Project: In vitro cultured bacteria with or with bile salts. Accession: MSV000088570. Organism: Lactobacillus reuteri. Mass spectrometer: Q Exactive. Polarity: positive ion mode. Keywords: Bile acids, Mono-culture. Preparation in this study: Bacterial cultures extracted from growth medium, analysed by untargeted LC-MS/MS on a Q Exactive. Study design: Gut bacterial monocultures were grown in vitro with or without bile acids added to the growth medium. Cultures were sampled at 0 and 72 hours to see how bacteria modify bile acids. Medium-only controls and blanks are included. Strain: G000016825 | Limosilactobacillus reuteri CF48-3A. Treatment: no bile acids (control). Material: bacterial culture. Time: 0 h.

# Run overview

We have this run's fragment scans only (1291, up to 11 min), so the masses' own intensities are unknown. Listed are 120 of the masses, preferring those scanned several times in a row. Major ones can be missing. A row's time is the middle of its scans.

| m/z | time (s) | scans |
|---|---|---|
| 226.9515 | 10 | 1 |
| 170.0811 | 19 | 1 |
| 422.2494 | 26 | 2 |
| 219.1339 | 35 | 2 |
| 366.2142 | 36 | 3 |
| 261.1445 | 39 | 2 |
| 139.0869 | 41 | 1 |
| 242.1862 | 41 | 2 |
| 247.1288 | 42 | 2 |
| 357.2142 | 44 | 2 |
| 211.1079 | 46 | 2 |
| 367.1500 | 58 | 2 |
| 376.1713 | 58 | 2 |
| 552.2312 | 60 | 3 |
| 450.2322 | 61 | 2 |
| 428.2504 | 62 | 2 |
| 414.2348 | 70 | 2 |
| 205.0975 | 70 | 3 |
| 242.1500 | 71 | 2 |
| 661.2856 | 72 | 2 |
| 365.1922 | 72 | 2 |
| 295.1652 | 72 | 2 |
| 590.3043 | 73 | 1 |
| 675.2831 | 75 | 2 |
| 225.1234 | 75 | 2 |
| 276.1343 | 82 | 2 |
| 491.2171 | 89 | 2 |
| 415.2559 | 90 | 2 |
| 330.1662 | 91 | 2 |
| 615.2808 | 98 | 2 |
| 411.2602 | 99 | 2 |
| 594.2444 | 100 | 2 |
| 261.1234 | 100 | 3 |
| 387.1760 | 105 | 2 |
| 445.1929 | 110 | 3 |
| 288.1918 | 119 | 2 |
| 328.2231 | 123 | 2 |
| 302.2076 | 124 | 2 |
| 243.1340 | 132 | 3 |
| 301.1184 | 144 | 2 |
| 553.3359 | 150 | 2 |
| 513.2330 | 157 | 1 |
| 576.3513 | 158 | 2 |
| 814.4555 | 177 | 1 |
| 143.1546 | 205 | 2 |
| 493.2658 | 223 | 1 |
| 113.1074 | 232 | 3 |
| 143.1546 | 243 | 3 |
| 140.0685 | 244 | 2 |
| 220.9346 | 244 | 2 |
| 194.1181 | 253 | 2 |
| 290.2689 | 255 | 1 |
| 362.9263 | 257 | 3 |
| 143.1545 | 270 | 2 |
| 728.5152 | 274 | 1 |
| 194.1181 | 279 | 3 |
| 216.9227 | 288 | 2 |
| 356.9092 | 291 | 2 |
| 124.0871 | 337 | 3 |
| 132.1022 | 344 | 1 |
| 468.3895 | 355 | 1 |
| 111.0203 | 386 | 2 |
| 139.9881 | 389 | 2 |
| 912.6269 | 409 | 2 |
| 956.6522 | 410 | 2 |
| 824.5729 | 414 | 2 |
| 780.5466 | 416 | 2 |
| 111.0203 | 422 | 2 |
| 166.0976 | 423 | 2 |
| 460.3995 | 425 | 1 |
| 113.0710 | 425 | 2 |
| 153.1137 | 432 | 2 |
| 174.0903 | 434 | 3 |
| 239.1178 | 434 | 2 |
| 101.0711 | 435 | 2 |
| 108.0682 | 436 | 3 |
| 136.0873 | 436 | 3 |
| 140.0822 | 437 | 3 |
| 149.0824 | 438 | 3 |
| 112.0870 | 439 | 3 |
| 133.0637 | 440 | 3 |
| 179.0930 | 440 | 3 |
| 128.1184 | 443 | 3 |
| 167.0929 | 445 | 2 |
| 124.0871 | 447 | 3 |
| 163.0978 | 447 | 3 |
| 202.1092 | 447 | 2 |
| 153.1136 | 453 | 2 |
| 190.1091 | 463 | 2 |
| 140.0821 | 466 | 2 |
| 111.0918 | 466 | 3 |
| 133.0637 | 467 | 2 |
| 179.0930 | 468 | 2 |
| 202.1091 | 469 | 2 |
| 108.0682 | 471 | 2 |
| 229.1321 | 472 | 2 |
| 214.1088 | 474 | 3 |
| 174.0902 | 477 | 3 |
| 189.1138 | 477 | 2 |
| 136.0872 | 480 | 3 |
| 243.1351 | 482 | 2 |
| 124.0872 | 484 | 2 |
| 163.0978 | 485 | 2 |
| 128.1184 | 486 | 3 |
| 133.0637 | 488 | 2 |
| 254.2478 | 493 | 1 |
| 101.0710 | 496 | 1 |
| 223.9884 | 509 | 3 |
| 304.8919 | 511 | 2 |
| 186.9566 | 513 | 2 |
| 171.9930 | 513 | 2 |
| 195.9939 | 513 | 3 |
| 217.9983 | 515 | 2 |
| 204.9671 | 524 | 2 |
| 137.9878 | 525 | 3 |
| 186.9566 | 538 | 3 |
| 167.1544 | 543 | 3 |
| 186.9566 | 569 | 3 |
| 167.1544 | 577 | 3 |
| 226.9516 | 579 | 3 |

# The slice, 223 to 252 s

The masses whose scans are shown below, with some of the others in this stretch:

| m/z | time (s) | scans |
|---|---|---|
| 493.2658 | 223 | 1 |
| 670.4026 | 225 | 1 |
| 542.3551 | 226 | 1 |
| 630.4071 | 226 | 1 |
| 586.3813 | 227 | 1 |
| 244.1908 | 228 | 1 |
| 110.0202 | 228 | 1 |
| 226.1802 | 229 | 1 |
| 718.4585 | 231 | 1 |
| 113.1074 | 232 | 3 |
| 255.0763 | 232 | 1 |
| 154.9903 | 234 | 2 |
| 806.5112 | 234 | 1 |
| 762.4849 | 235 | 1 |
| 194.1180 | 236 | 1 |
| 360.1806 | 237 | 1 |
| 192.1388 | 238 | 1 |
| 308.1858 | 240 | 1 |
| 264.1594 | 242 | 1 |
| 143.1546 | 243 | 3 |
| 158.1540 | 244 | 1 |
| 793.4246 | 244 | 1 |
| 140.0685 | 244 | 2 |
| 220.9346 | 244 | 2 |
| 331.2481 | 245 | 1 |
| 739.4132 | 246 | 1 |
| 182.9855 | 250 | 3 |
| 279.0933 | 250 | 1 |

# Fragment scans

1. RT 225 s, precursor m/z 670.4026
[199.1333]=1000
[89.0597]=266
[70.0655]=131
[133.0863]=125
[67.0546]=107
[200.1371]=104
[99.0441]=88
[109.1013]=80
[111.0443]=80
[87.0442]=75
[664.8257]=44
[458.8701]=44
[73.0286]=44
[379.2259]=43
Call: Fragments with one fitting formula: 133.0863 C6H13O3+, 111.0443 C6H7O2+, 109.1013 C8H13+, 99.0441 C5H7O2+, 89.0597 C4H9O2+, 87.0442 C4H7O2+, 70.0655 C4H8N+, 67.0546 C5H7+. Possible markers: 89.0597 (polyethylene glycol unit).

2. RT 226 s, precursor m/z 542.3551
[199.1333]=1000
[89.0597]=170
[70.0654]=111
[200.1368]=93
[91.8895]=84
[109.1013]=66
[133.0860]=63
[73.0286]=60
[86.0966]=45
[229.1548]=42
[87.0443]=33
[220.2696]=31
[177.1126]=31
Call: Ion C25H52NO11+, likely [M+NH4]+ of C25H48O11; structure open. Confidence 0.73.
Fragment ions:
199.1333 C11H19O3+
133.0860 C6H13O3+
109.1013 C8H13+
89.0597 C4H9O2+
73.0286 C3H5O2+

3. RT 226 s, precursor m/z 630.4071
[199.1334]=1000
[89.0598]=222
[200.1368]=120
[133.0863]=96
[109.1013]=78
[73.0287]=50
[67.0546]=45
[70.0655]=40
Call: Best ion formula, uncertain: C29H60NO13+. Confidence 0.54.
Fragment ions:
199.1334 C11H19O3+
133.0863 C6H13O3+
109.1013 C8H13+
89.0598 C4H9O2+
73.0287 C3H5O2+
67.0546 C5H7+

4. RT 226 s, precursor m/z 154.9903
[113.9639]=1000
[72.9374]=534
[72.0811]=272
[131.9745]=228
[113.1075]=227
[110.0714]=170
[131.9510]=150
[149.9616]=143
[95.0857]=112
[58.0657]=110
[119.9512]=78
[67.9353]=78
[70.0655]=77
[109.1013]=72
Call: Probably not a sample metabolite as such: iron adduct ion, FeC4H7N2O+. Confidence 0.94.

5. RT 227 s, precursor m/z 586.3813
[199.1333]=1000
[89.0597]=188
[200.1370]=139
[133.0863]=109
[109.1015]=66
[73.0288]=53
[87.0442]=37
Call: Ion C27H56NO12+, likely [M+NH4]+ of C27H52O12; structure open. Confidence 0.79.
Fragment ions:
199.1333 C11H19O3+
133.0863 C6H13O3+
109.1015 C8H13+
89.0597 C4H9O2+
73.0288 C3H5O2+

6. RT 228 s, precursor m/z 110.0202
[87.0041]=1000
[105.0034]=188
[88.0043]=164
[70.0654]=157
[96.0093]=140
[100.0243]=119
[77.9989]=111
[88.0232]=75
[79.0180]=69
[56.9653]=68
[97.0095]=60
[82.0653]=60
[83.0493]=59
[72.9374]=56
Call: Likely inorganic or metal-containing ion. Confidence 0.91.

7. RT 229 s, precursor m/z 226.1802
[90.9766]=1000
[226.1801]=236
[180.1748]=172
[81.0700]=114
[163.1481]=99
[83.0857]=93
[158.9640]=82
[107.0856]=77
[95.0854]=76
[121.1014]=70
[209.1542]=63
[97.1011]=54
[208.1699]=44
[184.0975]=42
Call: Best ion formula, uncertain: C13H24NO2+. Much of the strong signal is not assigned to this ion.

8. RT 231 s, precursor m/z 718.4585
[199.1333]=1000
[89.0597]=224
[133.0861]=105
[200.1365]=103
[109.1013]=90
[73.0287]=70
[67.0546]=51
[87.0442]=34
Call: Ion C33H68NO15+, likely [M+NH4]+ of C33H64O15; structure open. Confidence 0.74.
Fragment ions:
199.1333 C11H19O3+
133.0861 C6H13O3+
109.1013 C8H13+
89.0597 C4H9O2+
73.0287 C3H5O2+
67.0546 C5H7+

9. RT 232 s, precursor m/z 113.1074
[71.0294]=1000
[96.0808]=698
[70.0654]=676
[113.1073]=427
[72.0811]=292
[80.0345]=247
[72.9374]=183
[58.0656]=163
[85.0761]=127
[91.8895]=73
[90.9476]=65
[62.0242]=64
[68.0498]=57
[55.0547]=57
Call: Ion C6H13N2+, likely [M+H]+ of C6H12N2; structure open. Confidence 0.90.
Fragment ions:
113.1073 precursor
96.0808 C6H10N+ (NH3 lost)
85.0761 C4H9N2+ (C2H4 lost)
72.0811 C4H10N+ (C2H3N lost)
70.0654 C4H8N+ (C2H5N lost)
68.0498 C4H6N+ (C2H7N lost)
58.0656 C3H8N+ (C3H5N lost)
55.0547 C4H7+ (C2H6N2 lost)

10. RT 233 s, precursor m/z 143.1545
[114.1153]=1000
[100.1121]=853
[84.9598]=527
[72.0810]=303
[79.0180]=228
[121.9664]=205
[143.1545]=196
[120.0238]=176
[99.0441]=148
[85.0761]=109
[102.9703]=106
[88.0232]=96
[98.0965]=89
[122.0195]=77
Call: Ion C8H19N2+, likely [M+H]+ of C8H18N2; structure open. Confidence 0.83.
Fragment ions:
143.1545 precursor
100.1121 C6H14N+ (C2H5N lost)
98.0965 C6H12N+ (C2H7N lost)
85.0761 C4H9N2+ (C4H10 lost)
72.0810 C4H10N+ (C4H9N lost)

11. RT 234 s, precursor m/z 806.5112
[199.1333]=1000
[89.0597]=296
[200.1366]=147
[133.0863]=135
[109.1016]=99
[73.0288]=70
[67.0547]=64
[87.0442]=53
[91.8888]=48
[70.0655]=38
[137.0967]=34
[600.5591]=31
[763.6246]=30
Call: Fragments with one fitting formula: 133.0863 C6H13O3+, 109.1016 C8H13+, 89.0597 C4H9O2+, 87.0442 C4H7O2+, 73.0288 C3H5O2+, 67.0547 C5H7+. Possible markers: 89.0597 (polyethylene glycol unit).

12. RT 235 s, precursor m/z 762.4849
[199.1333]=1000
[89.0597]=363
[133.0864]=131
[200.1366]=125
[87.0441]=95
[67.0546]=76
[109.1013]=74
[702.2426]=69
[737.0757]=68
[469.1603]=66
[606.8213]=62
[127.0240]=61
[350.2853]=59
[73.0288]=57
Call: Best ion formula, uncertain: C35H72NO16+. Confidence 0.57.
Fragment ions:
350.2853 C25H36N+
199.1333 C11H19O3+
133.0864 C6H13O3+
109.1013 C8H13+
89.0597 C4H9O2+
87.0441 C4H7O2+
73.0288 C3H5O2+
67.0546 C5H7+

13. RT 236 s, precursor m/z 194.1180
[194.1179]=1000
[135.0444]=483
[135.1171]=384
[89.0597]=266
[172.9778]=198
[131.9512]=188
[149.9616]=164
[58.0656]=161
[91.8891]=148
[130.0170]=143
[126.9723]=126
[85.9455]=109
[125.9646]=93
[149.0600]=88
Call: Ion C11H16NO2+, likely [M+H]+ of C11H15NO2; structure open. A better scan would help confirm this. Confidence 0.76.
Fragment ions:
194.1179 precursor
149.0600 C9H9O2+ (C2H7N lost)
135.1171 C10H15+ (CHNO2 lost)
135.0444 C8H7O2+ (C3H9N lost)
58.0656 C3H8N+

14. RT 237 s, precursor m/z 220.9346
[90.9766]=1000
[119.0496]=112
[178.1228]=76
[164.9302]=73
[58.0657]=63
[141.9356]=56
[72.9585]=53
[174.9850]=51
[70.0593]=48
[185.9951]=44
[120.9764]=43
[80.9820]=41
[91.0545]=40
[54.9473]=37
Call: Likely inorganic or metal-containing ion. Confidence 0.80.

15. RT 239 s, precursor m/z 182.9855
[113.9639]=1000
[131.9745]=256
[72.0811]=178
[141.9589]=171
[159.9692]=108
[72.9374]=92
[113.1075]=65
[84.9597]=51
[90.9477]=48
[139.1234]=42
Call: Likely inorganic or metal-containing ion. Confidence 0.80.

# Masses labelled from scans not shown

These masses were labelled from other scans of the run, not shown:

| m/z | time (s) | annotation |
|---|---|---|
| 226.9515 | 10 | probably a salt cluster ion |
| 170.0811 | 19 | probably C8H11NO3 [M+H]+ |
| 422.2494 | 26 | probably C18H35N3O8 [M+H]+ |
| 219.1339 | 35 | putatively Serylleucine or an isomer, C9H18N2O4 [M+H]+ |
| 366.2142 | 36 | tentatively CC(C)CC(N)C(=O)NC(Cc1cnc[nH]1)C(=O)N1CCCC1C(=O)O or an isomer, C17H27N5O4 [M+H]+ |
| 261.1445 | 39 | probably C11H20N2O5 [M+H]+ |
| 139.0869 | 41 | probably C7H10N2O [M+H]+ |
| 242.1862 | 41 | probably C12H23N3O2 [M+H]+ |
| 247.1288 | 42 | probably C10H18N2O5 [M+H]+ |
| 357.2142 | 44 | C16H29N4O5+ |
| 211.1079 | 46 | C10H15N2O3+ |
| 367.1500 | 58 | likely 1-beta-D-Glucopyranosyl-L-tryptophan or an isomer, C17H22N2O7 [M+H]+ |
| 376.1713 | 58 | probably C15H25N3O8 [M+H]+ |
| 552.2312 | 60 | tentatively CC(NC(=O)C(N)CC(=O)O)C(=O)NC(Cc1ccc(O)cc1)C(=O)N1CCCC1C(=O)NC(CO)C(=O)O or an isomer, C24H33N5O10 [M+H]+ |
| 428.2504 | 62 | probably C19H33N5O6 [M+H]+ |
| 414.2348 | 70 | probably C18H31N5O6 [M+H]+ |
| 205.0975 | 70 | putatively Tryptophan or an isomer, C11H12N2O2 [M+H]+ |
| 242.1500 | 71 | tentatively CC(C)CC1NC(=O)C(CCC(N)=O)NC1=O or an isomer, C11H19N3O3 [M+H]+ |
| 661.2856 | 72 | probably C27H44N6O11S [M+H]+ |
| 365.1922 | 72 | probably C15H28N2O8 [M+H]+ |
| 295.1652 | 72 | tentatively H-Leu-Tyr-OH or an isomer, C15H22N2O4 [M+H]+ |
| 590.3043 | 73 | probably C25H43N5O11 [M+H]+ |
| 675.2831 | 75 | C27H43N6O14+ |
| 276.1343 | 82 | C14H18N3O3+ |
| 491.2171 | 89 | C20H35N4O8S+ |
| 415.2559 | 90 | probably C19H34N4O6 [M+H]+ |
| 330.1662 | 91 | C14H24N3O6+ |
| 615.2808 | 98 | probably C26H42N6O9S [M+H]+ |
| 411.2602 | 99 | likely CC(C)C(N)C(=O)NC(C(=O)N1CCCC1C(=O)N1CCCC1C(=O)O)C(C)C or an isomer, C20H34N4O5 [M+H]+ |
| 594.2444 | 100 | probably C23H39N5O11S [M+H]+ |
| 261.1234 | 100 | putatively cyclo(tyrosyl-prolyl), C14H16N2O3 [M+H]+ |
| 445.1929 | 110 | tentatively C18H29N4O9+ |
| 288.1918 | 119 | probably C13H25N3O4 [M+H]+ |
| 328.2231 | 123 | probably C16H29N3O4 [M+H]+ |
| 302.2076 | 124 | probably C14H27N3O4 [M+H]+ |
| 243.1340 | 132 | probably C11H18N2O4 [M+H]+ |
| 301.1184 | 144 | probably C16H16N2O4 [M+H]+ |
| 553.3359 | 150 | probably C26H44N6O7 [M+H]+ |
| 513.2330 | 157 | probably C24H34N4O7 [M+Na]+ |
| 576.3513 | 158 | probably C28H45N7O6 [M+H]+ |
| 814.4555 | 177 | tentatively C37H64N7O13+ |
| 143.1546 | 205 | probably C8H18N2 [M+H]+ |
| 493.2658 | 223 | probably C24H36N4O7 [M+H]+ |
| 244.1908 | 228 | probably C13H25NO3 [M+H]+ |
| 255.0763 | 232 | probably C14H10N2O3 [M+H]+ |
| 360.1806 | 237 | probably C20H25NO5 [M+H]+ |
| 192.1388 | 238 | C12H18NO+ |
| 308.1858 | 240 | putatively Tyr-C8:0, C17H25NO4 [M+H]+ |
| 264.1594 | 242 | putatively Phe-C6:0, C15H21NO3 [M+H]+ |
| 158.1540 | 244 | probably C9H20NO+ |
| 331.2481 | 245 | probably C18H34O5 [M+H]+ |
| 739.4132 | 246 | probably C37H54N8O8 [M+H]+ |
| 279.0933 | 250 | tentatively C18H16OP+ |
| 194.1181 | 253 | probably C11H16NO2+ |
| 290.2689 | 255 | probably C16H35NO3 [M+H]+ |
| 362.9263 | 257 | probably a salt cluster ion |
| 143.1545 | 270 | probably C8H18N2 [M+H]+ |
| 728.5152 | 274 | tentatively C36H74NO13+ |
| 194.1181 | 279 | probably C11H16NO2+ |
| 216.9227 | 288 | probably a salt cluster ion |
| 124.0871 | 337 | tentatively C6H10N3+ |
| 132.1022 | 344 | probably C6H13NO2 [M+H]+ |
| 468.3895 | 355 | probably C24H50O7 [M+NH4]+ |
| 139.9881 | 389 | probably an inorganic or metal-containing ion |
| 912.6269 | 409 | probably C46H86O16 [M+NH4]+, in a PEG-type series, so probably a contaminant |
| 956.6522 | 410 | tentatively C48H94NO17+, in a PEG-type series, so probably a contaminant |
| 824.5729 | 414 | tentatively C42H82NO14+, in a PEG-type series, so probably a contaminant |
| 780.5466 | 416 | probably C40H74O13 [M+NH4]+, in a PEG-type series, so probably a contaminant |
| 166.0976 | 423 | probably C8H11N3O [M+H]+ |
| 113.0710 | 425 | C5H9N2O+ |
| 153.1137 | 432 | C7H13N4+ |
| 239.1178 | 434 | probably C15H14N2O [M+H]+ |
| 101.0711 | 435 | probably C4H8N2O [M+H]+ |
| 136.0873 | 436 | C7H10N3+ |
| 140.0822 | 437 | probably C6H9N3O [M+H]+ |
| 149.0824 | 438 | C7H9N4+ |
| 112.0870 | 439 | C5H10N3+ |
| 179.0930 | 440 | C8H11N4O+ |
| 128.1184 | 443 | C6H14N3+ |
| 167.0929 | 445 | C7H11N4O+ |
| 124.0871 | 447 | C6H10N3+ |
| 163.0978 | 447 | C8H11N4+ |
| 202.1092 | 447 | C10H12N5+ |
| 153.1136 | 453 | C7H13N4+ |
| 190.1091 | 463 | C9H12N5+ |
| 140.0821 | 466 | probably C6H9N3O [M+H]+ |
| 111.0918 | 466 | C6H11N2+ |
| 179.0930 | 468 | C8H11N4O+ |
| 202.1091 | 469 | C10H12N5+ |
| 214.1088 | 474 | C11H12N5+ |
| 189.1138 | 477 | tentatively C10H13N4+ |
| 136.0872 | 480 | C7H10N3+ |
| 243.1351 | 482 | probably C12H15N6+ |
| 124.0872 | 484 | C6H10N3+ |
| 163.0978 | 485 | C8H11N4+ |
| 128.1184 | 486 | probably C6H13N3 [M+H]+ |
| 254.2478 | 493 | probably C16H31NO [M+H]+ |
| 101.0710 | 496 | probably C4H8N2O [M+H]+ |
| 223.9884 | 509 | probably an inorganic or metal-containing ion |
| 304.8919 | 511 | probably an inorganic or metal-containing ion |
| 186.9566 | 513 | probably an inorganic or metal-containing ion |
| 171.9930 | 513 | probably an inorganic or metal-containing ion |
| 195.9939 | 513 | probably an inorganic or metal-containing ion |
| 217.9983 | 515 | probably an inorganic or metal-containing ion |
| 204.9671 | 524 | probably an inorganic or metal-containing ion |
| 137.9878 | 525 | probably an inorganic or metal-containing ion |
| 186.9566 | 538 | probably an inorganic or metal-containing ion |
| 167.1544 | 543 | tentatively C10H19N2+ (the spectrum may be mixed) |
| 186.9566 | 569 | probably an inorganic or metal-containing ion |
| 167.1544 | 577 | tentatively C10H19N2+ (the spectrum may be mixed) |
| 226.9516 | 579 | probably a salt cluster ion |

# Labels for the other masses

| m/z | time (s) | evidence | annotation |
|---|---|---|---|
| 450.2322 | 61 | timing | probably [M+Na]+ of the molecule that gives 428.2504 (C19H33N5O6) |
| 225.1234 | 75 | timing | probably [M+H-NH3]+ of the molecule that gives 242.1500 (tentatively CC(C)CC1NC(=O)C(CCC(N)=O)NC1=O or an isomer) |
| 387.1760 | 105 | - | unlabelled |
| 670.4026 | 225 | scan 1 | unlabelled |
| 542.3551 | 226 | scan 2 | probably C25H48O11 [M+NH4]+ |
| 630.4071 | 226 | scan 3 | tentatively C29H60NO13+ |
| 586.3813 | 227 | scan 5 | probably C27H52O12 [M+NH4]+ |
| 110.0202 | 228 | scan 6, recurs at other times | probably an inorganic or metal-containing ion (perhaps background, or a peak's tail) |
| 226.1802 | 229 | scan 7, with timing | probably [M+H-H2O]+ of the molecule that gives 244.1908 (C13H25NO3) |
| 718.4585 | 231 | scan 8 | probably C33H64O15 [M+NH4]+ |
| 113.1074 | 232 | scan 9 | probably C6H12N2 [M+H]+ |
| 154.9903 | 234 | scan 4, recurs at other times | probably an iron adduct ion (perhaps background, or a peak's tail) |
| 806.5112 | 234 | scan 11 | unlabelled |
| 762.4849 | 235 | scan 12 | tentatively C35H72NO16+ |
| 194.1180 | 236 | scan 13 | probably C11H15NO2 [M+H]+ |
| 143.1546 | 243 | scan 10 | probably C8H18N2 [M+H]+ |
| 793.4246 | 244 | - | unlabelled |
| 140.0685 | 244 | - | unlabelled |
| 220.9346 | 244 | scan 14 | probably an inorganic or metal-containing ion |
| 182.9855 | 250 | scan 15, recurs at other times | probably an inorganic or metal-containing ion (perhaps background, or a peak's tail) |
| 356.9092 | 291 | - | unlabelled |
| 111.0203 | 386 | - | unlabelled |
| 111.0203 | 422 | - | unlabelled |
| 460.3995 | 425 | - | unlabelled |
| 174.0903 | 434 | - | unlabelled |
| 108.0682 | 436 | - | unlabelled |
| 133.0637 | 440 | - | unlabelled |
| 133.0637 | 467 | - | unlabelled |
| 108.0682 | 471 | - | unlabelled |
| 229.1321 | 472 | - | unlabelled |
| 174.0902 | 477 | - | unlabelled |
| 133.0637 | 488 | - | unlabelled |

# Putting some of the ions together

- At 62 s, 2 masses probably come from one molecule, C19H33N5O6: 428.2504 [M+H]+ and 450.2322 [M+Na]+.
- At 71 s, 2 masses probably come from one molecule, tentatively CC(C)CC1NC(=O)C(CCC(N)=O)NC1=O or an isomer (C11H19N3O3): 242.1500 [M+H]+ and 225.1234 [M+H-NH3]+.
- At 228 s, 2 masses probably come from one molecule, C13H25NO3: 244.1908 [M+H]+ and 226.1802 [M+H-H2O]+.